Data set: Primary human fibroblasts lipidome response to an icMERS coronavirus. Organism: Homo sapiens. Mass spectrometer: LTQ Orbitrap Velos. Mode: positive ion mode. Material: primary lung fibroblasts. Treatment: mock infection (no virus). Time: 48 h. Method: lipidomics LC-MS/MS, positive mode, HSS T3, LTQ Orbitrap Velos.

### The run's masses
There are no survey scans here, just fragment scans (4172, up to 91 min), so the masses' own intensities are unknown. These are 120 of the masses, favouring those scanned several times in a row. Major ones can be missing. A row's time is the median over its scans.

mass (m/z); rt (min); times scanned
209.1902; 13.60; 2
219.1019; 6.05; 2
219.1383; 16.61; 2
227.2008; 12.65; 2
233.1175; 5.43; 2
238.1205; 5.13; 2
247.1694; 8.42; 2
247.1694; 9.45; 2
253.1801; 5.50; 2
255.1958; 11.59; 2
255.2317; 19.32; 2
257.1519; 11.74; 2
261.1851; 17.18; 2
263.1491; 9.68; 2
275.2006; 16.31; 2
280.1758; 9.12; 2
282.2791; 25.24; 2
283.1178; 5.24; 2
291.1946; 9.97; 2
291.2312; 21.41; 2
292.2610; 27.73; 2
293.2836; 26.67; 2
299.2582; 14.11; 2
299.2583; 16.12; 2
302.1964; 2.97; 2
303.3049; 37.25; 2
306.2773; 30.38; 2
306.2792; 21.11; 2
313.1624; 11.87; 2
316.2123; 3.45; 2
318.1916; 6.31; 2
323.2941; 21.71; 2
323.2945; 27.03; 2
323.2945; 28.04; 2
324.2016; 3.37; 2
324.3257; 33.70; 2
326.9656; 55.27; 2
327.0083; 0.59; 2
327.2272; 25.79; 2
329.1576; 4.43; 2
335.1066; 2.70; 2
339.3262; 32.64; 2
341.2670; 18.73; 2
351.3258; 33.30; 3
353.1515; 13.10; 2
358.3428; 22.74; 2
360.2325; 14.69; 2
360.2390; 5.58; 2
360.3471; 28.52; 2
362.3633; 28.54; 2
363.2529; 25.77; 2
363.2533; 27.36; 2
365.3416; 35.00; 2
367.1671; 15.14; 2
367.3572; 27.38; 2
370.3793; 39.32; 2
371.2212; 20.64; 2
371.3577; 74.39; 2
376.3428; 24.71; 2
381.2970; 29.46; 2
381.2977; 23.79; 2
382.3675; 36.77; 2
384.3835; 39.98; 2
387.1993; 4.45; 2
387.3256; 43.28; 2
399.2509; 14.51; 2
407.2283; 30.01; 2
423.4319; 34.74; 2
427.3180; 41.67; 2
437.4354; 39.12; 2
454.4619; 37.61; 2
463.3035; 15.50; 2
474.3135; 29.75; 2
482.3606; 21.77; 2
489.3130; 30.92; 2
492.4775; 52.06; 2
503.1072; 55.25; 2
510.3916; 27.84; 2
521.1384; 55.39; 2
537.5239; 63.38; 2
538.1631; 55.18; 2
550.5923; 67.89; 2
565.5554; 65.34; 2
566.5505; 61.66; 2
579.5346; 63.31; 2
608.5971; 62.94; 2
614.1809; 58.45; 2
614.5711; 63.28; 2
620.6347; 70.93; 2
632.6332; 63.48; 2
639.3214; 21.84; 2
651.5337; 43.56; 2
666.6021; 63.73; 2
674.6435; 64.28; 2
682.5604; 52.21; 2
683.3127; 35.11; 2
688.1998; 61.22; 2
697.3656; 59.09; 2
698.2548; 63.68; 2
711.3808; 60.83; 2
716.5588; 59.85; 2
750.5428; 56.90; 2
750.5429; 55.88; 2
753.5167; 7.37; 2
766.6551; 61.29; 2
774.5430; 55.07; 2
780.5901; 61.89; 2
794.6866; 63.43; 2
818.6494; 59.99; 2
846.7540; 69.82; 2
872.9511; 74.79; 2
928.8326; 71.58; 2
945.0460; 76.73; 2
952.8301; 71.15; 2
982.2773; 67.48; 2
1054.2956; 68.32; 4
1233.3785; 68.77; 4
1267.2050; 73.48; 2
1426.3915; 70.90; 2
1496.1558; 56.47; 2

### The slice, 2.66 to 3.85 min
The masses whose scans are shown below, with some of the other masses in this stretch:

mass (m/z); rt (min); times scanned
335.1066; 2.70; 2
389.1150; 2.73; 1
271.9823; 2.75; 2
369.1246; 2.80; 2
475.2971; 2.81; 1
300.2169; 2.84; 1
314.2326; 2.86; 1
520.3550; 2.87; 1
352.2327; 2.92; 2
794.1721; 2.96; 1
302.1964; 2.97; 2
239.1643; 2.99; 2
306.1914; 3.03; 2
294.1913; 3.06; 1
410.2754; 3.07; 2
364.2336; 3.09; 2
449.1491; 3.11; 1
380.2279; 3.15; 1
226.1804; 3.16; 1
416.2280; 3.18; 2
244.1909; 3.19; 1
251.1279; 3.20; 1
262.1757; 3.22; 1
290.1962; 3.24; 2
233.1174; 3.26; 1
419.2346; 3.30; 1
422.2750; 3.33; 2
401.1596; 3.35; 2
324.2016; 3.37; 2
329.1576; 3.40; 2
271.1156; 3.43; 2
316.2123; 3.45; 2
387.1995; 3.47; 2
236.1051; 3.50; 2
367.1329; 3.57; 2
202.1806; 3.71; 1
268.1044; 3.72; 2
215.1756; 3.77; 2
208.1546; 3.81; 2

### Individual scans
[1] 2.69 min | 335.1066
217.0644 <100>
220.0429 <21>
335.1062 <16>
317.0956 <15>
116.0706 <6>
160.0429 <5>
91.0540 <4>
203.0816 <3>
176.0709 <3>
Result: C16H18N2O4S, seen as [M+H]+. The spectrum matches Penicillin G, CC1(C)SC2C(N=C(O)Cc3ccccc3)C(=O)N2C1C(=O)O (MSI level 2).
Fragment ions: 91.0540 C7H7+ benzyl/tropylium | 116.0706 C5H10NO2+ | 160.0429 C6H10NO2S+ | 176.0709 C10H10NO2+ | 203.0816 C11H11N2O2+ | 217.0644 C8H13N2O3S+ | 220.0429 C11H10NO2S+ | 317.0956 C16H17N2O3S+ loss of H2O | 335.1062 C16H19N2O4S+ precursor

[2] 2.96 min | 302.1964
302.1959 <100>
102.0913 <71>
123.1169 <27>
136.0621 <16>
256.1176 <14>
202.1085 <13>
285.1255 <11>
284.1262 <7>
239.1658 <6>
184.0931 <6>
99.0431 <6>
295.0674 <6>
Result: Tentative composition C15H28NO5+. Confidence 0.51.
Ranked candidates for C15H27NO5 [M+H]+: 0.27 CC1(C)CC(OC(=O)CCC(=O)O)CC(C)(C)N1CCO | 0.73 something else
Fragment ions: 99.0431 C5H7O2+ | 102.0913 C5H12NO+ | 123.1169 C9H15+ | 302.1959 C15H28NO5+ precursor

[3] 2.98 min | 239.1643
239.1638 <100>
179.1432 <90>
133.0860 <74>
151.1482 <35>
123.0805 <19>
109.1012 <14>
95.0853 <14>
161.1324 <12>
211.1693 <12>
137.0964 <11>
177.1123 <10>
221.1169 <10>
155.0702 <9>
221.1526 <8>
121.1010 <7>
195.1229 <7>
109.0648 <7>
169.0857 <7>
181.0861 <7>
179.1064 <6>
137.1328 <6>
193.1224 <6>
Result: The ion is C14H23O3+. Confidence 0.98.
Fragment ions: 95.0853 C7H11+ | 109.0648 C7H9O+ | 109.1012 C8H13+ | 121.1010 C9H13+ | 123.0805 C8H11O+ | 137.0964 C9H13O+ | 137.1328 C10H17+ | 151.1482 C11H19+ loss of C3H4O3 | 155.0702 C8H11O3+ loss of C6H12 | 161.1324 C12H17+ loss of C2H6O3 | 169.0857 C9H13O3+ loss of C5H10 | 179.1064 C11H15O2+ loss of C3H8O | 179.1432 C12H19O+ loss of C2H4O2 | 181.0861 C10H13O3+ loss of C4H10 | 193.1224 C12H17O2+ loss of C2H6O | 211.1693 C13H23O2+ loss of CO | 221.1526 C14H21O2+ loss of H2O | 239.1638 C14H23O3+ precursor

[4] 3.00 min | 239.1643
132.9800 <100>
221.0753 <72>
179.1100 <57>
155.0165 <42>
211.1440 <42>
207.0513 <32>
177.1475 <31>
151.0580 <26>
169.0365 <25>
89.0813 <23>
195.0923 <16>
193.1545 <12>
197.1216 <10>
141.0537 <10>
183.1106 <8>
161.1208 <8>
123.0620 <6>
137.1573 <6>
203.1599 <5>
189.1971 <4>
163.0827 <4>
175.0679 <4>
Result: The ion is C14H23O3+. This scan alone may not settle the call. Much of the strong signal is not assigned to this ion.

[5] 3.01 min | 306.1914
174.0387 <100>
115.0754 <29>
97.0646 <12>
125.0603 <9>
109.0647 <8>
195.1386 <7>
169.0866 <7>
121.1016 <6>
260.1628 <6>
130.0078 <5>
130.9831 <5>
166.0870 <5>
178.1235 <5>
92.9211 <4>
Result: Fragments with one fitting formula: 115.0754 C6H11O2+. Formula: undetermined. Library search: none.

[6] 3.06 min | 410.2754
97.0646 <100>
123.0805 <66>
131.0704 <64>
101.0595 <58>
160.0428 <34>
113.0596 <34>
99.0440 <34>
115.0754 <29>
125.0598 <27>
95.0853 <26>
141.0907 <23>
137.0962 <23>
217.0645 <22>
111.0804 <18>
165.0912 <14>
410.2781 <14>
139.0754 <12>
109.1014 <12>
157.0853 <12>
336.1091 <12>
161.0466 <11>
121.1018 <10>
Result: Likely formula C19H36O8 ([M+NH4]+, ion C19H40NO8+). Confidence 0.88.
Fragment ions: 95.0853 C7H11+ | 97.0646 C6H9O+ | 99.0440 C5H7O2+ | 101.0595 C5H9O2+ | 109.1014 C8H13+ | 111.0804 C7H11O+ | 113.0596 C6H9O2+ | 115.0754 C6H11O2+ | 121.1018 C9H13+ | 123.0805 C8H11O+ | 125.0598 C7H9O2+ | 131.0704 C6H11O3+ | 137.0962 C9H13O+ | 139.0754 C8H11O2+ | 141.0907 C8H13O2+ | 157.0853 C8H13O3+ | 165.0912 C10H13O2+ | 410.2781 C19H40NO8+ precursor

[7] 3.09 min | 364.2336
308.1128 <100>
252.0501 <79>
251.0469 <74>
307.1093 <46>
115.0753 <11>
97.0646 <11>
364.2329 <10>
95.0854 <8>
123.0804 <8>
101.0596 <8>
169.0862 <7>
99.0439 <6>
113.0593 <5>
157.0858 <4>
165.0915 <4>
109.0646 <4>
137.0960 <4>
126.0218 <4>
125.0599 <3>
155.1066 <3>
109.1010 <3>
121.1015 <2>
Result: Tentative composition C17H34NO7+. Much of the strong signal is not assigned to this ion.

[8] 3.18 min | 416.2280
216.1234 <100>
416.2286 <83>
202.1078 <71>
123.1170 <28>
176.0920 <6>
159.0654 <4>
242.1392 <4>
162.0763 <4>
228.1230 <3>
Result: Tentative composition C20H34NO8+. Confidence 0.51.
Fragment ions: 123.1170 C9H15+ | 159.0654 C7H11O4+ | 176.0920 C7H14NO4+ | 202.1078 C9H16NO4+ | 216.1234 C10H18NO4+ | 242.1392 C12H20NO4+ | 416.2286 C20H34NO8+ precursor

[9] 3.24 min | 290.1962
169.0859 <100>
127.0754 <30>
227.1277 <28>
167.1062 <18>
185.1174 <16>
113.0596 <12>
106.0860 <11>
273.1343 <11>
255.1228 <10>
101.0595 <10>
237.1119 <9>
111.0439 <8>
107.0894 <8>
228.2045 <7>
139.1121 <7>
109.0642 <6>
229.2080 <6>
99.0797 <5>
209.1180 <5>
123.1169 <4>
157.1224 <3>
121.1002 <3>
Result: Likely formula C14H24O5 ([M+NH4]+, ion C14H28NO5+).

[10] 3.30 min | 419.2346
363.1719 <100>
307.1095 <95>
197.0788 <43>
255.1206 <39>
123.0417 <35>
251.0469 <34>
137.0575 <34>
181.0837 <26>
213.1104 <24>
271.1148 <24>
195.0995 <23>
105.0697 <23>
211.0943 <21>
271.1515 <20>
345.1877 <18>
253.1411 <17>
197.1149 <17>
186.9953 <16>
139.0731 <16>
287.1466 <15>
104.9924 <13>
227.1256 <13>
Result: Neutral losses: C4H8 to 363.1719. Fragments with one fitting formula: 105.0697 C8H9+. Formula: undetermined. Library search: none.

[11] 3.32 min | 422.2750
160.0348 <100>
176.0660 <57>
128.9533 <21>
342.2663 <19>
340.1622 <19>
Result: The ion is C20H40NO8+. This scan alone may not settle the call.

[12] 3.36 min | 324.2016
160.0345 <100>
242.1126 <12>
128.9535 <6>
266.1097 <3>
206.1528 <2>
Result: Tentative composition C14H30NO7+. Another ion of the same compound would help confirm this.

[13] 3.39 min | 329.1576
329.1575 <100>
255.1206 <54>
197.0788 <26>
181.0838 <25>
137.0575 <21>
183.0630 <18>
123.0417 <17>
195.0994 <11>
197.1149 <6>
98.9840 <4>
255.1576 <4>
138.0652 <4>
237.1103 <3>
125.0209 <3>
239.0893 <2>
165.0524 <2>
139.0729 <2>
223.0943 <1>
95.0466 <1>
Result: Tentative composition C14H26NaO7+. This scan alone may not settle the call. Confidence 0.70.
Fragment ions: 123.0417 C5H8NaO2+ | 125.0209 C4H6NaO3+ | 137.0575 C6H10NaO2+ | 181.0838 C8H14NaO3+ | 183.0630 C7H12NaO4+ | 195.0994 C9H16NaO3+ | 197.0788 C8H14NaO4+ | 197.1149 C9H18NaO3+ | 237.1103 C11H18NaO4+ loss of C3H8O3 | 239.0893 C10H16NaO5+ loss of C4H10O2 | 255.1206 C11H20NaO5+ loss of C3H6O2 | 255.1576 C12H24NaO4+ loss of C2H2O3 | 329.1575 C14H26NaO7+ precursor

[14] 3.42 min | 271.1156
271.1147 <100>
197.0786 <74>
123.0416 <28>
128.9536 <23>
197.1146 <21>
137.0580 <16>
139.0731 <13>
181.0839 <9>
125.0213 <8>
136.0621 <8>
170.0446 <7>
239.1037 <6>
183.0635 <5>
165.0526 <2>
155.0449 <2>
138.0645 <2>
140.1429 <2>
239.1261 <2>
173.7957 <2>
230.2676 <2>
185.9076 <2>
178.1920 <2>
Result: Neutral losses: C2H2O3 to 197.1146, C5H8O4 to 139.0731. Formula: undetermined. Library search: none.

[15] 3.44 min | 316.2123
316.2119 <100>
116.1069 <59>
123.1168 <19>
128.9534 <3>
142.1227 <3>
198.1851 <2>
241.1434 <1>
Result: Likely formula C16H29NO5 ([M+H]+, ion C16H30NO5+). Confidence 0.98.
Ranked candidates for C16H29NO5 [M+H]+: 0.07 CCCON1C(C)(C)CC(OC(=O)CCC(=O)O)CC1(C)C | 0.06 COCCN1C(C)(C)CC(OC(=O)CCC(=O)O)CC1(C)C (in silico) | 0.87 something else
Fragment ions: 116.1069 C6H14NO+ | 123.1168 C9H15+ | 142.1227 C8H16NO+ | 316.2119 C16H30NO5+ precursor

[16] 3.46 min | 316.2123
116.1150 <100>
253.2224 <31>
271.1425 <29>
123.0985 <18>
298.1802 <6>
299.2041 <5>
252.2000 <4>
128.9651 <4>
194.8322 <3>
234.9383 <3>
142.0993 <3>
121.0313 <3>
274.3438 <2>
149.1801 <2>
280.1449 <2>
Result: The ion is C16H30NO5+. This scan alone may not settle the call. Much of the strong signal is not assigned to this ion.

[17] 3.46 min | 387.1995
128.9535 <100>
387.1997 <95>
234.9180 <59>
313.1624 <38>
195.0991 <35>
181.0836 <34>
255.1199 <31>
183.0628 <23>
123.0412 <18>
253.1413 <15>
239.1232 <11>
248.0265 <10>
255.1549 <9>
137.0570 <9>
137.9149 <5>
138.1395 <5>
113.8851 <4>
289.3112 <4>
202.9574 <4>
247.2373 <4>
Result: Likely formula C17H32O8 ([M+Na]+, ion C17H32NaO8+). This scan alone may not settle the call. Confidence 0.74.
Fragment ions: 123.0412 C5H8NaO2+ | 137.0570 C6H10NaO2+ | 181.0836 C8H14NaO3+ | 183.0628 C7H12NaO4+ | 195.0991 C9H16NaO3+ | 253.1413 C12H22NaO4+ | 255.1199 C11H20NaO5+ | 313.1624 C14H26NaO6+ loss of C3H6O2 | 387.1997 C17H32NaO8+ precursor

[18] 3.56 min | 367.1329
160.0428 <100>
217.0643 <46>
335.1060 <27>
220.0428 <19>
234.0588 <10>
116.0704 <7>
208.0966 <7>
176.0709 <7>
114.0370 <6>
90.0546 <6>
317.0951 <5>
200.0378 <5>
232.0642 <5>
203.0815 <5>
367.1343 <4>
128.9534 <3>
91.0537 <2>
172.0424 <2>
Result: [M+H]+ of C17H22N2O5S, probably COC(=O)C(NC(=O)Cc1ccccc1)C1NC(C(=O)O)C(C)(C)S1. Confidence 0.72.
Ranked candidates for C17H22N2O5S [M+H]+: 0.72 COC(=O)C(NC(=O)Cc1ccccc1)C1NC(C(=O)O)C(C)(C)S1 | 0.28 something else
Fragment ions: 90.0546 C3H8NO2+ | 114.0370 C5H8NS+ | 116.0704 C5H10NO2+ | 160.0428 C6H10NO2S+ (*C1NC(C(=O)O)C(C)(C)S1) | 176.0709 C10H10NO2+ | 200.0378 C8H10NO3S+ | 203.0815 C11H11N2O2+ | 208.0966 C11H14NO3+ (*C(NC(=O)Cc1ccccc1)C(=O)OC) | 220.0428 C11H10NO2S+ | 232.0642 C9H14NO4S+ (*C(C(=O)OC)C1NC(C(=O)O)C(C)(C)S1) | 234.0588 C12H12NO2S+ | 317.0951 C16H17N2O3S+ | 335.1060 C16H19N2O4S+ loss of CH4O | 367.1343 C17H23N2O5S+ precursor

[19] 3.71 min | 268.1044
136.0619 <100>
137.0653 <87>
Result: [M+H]+ of C10H13N5O4, probably Adenosine, Nc1ncnc2c1ncn2C1OC(CO)C(O)C1O. Confidence 0.79.
Ranked candidates for C10H13N5O4 [M+H]+: 0.79 Adenosine, Nc1ncnc2c1ncn2C1OC(CO)C(O)C1O | 0.21 something else
Fragment ions: 136.0619 C5H6N5+ protonated adenine

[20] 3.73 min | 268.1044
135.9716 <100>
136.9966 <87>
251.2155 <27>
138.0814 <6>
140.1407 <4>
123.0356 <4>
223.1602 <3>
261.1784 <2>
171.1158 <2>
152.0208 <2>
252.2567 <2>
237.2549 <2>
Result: The ion is C10H14N5O4+. This scan alone may not settle the call. Much of the strong signal is not assigned to this ion.

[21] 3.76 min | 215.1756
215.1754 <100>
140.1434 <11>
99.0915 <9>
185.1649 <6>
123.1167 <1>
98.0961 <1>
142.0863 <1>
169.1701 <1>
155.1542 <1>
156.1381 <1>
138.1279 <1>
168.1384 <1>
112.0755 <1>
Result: Likely formula C11H22N2O2 ([M+H]+, ion C11H23N2O2+). Confidence 0.84.
Ranked candidates for C11H22N2O2 [M+H]+: 0.19 N-(1-hydroxy-2,2,6,6-tetramethylpiperidin-4-yl)acetamide, CC(=O)NC1CC(C)(C)N(O)C(C)(C)C1 | 0.81 something else
Fragment ions: 98.0961 C6H12N+ | 99.0915 C5H11N2+ | 112.0755 C6H10NO+ | 123.1167 C9H15+ loss of C2H8N2O2 | 138.1279 C9H16N+ loss of C2H7NO2 | 140.1434 C9H18N+ loss of C2H5NO2 | 142.0863 C7H12NO2+ loss of C4H11N | 155.1542 C9H19N2+ loss of C2H4O2 | 156.1381 C9H18NO+ loss of C2H5NO | 168.1384 C10H18NO+ loss of CH5NO | 169.1701 C10H21N2+ loss of CH2O2 | 185.1649 C10H21N2O+ loss of CH2O | 215.1754 C11H23N2O2+ precursor

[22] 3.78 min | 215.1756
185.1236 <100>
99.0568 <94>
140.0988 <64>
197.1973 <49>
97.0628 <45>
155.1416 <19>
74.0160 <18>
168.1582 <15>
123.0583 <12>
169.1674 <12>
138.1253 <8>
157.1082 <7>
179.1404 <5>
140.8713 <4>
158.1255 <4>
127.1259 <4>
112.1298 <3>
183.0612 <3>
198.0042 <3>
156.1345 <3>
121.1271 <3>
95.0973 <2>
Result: The ion is C11H23N2O2+. This scan alone may not settle the call. Much of the strong signal is not assigned to this ion.

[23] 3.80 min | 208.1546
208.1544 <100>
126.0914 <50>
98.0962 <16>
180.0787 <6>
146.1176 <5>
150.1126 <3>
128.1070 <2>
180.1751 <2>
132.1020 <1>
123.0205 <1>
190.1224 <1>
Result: Tentative composition C9H22NO4+. Confidence 0.71.
Ranked candidates: 0.12 tris(2-hydroxyethyl)-(2-hydroxypropyl)azanium, CC(O)C[N+](CCO)(CCO)CCO as [M]+ | 0.07 3-[bis(3-hydroxypropyl)amino]propane-1,2-diol, OCCCN(CCCO)CC(O)CO as [M+H]+ | 0.81 something else
Fragment ions: 98.0962 C6H12N+ | 126.0914 C7H12NO+ | 146.1176 C7H16NO2+ loss of C2H6O2 | 150.1126 C6H16NO3+ loss of C3H6O | 208.1544 C9H22NO4+ precursor

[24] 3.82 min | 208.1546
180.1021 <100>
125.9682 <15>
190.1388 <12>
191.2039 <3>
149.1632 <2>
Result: Tentative composition C9H22NO4+. This scan alone may not settle the call. Much of the strong signal is not assigned to this ion.

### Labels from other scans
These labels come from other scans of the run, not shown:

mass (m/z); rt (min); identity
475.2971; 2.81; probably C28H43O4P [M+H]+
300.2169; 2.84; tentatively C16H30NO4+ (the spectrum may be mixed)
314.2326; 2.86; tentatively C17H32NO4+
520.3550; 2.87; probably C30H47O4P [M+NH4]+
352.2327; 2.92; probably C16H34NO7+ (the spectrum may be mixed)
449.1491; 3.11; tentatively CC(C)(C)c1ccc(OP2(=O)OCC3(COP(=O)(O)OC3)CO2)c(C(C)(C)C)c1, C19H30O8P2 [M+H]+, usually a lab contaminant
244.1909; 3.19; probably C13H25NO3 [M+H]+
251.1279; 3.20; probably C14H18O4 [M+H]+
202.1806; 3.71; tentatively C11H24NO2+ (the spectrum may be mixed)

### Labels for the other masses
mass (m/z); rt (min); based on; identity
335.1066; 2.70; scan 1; putatively Penicillin G, C16H18N2O4S [M+H]+
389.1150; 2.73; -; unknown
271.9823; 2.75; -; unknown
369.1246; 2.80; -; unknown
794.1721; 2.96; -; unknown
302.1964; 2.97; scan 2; tentatively C15H28NO5+
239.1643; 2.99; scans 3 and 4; C14H23O3+
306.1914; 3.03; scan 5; unknown
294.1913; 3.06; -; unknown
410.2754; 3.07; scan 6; probably C19H36O8 [M+NH4]+
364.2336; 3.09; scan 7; tentatively C17H34NO7+ (the spectrum may be mixed)
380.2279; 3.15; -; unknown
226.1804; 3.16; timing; probably [M+H-H2O]+ of the molecule that gives 244.1909 (C13H25NO3)
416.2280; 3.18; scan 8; tentatively C20H34NO8+
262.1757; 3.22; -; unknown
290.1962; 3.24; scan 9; probably C14H24O5 [M+NH4]+
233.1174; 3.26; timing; probably [M+H-H2O]+ of the molecule that gives 251.1279 (C14H18O4)
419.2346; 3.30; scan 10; unknown
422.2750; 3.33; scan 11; probably C20H40NO8+
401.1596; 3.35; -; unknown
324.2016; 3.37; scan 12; tentatively C14H30NO7+
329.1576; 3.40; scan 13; tentatively C14H26NaO7+
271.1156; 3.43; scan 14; unknown
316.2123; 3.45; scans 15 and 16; probably C16H29NO5 [M+H]+
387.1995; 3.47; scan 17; probably C17H32O8 [M+Na]+
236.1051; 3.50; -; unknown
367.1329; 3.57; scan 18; likely COC(=O)C(NC(=O)Cc1ccccc1)C1NC(C(=O)O)C(C)(C)S1, C17H22N2O5S [M+H]+
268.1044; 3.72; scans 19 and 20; likely Adenosine, C10H13N5O4 [M+H]+
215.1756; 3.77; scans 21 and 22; probably C11H22N2O2 [M+H]+
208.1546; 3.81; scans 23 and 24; tentatively C9H22NO4+

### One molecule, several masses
- At 3.19 min, 2 masses probably come from one molecule, C13H25NO3: 244.1909 [M+H]+ and 226.1804 [M+H-H2O]+.
- At 3.20 min, 2 masses probably come from one molecule, C14H18O4: 251.1279 [M+H]+ and 233.1174 [M+H-H2O]+.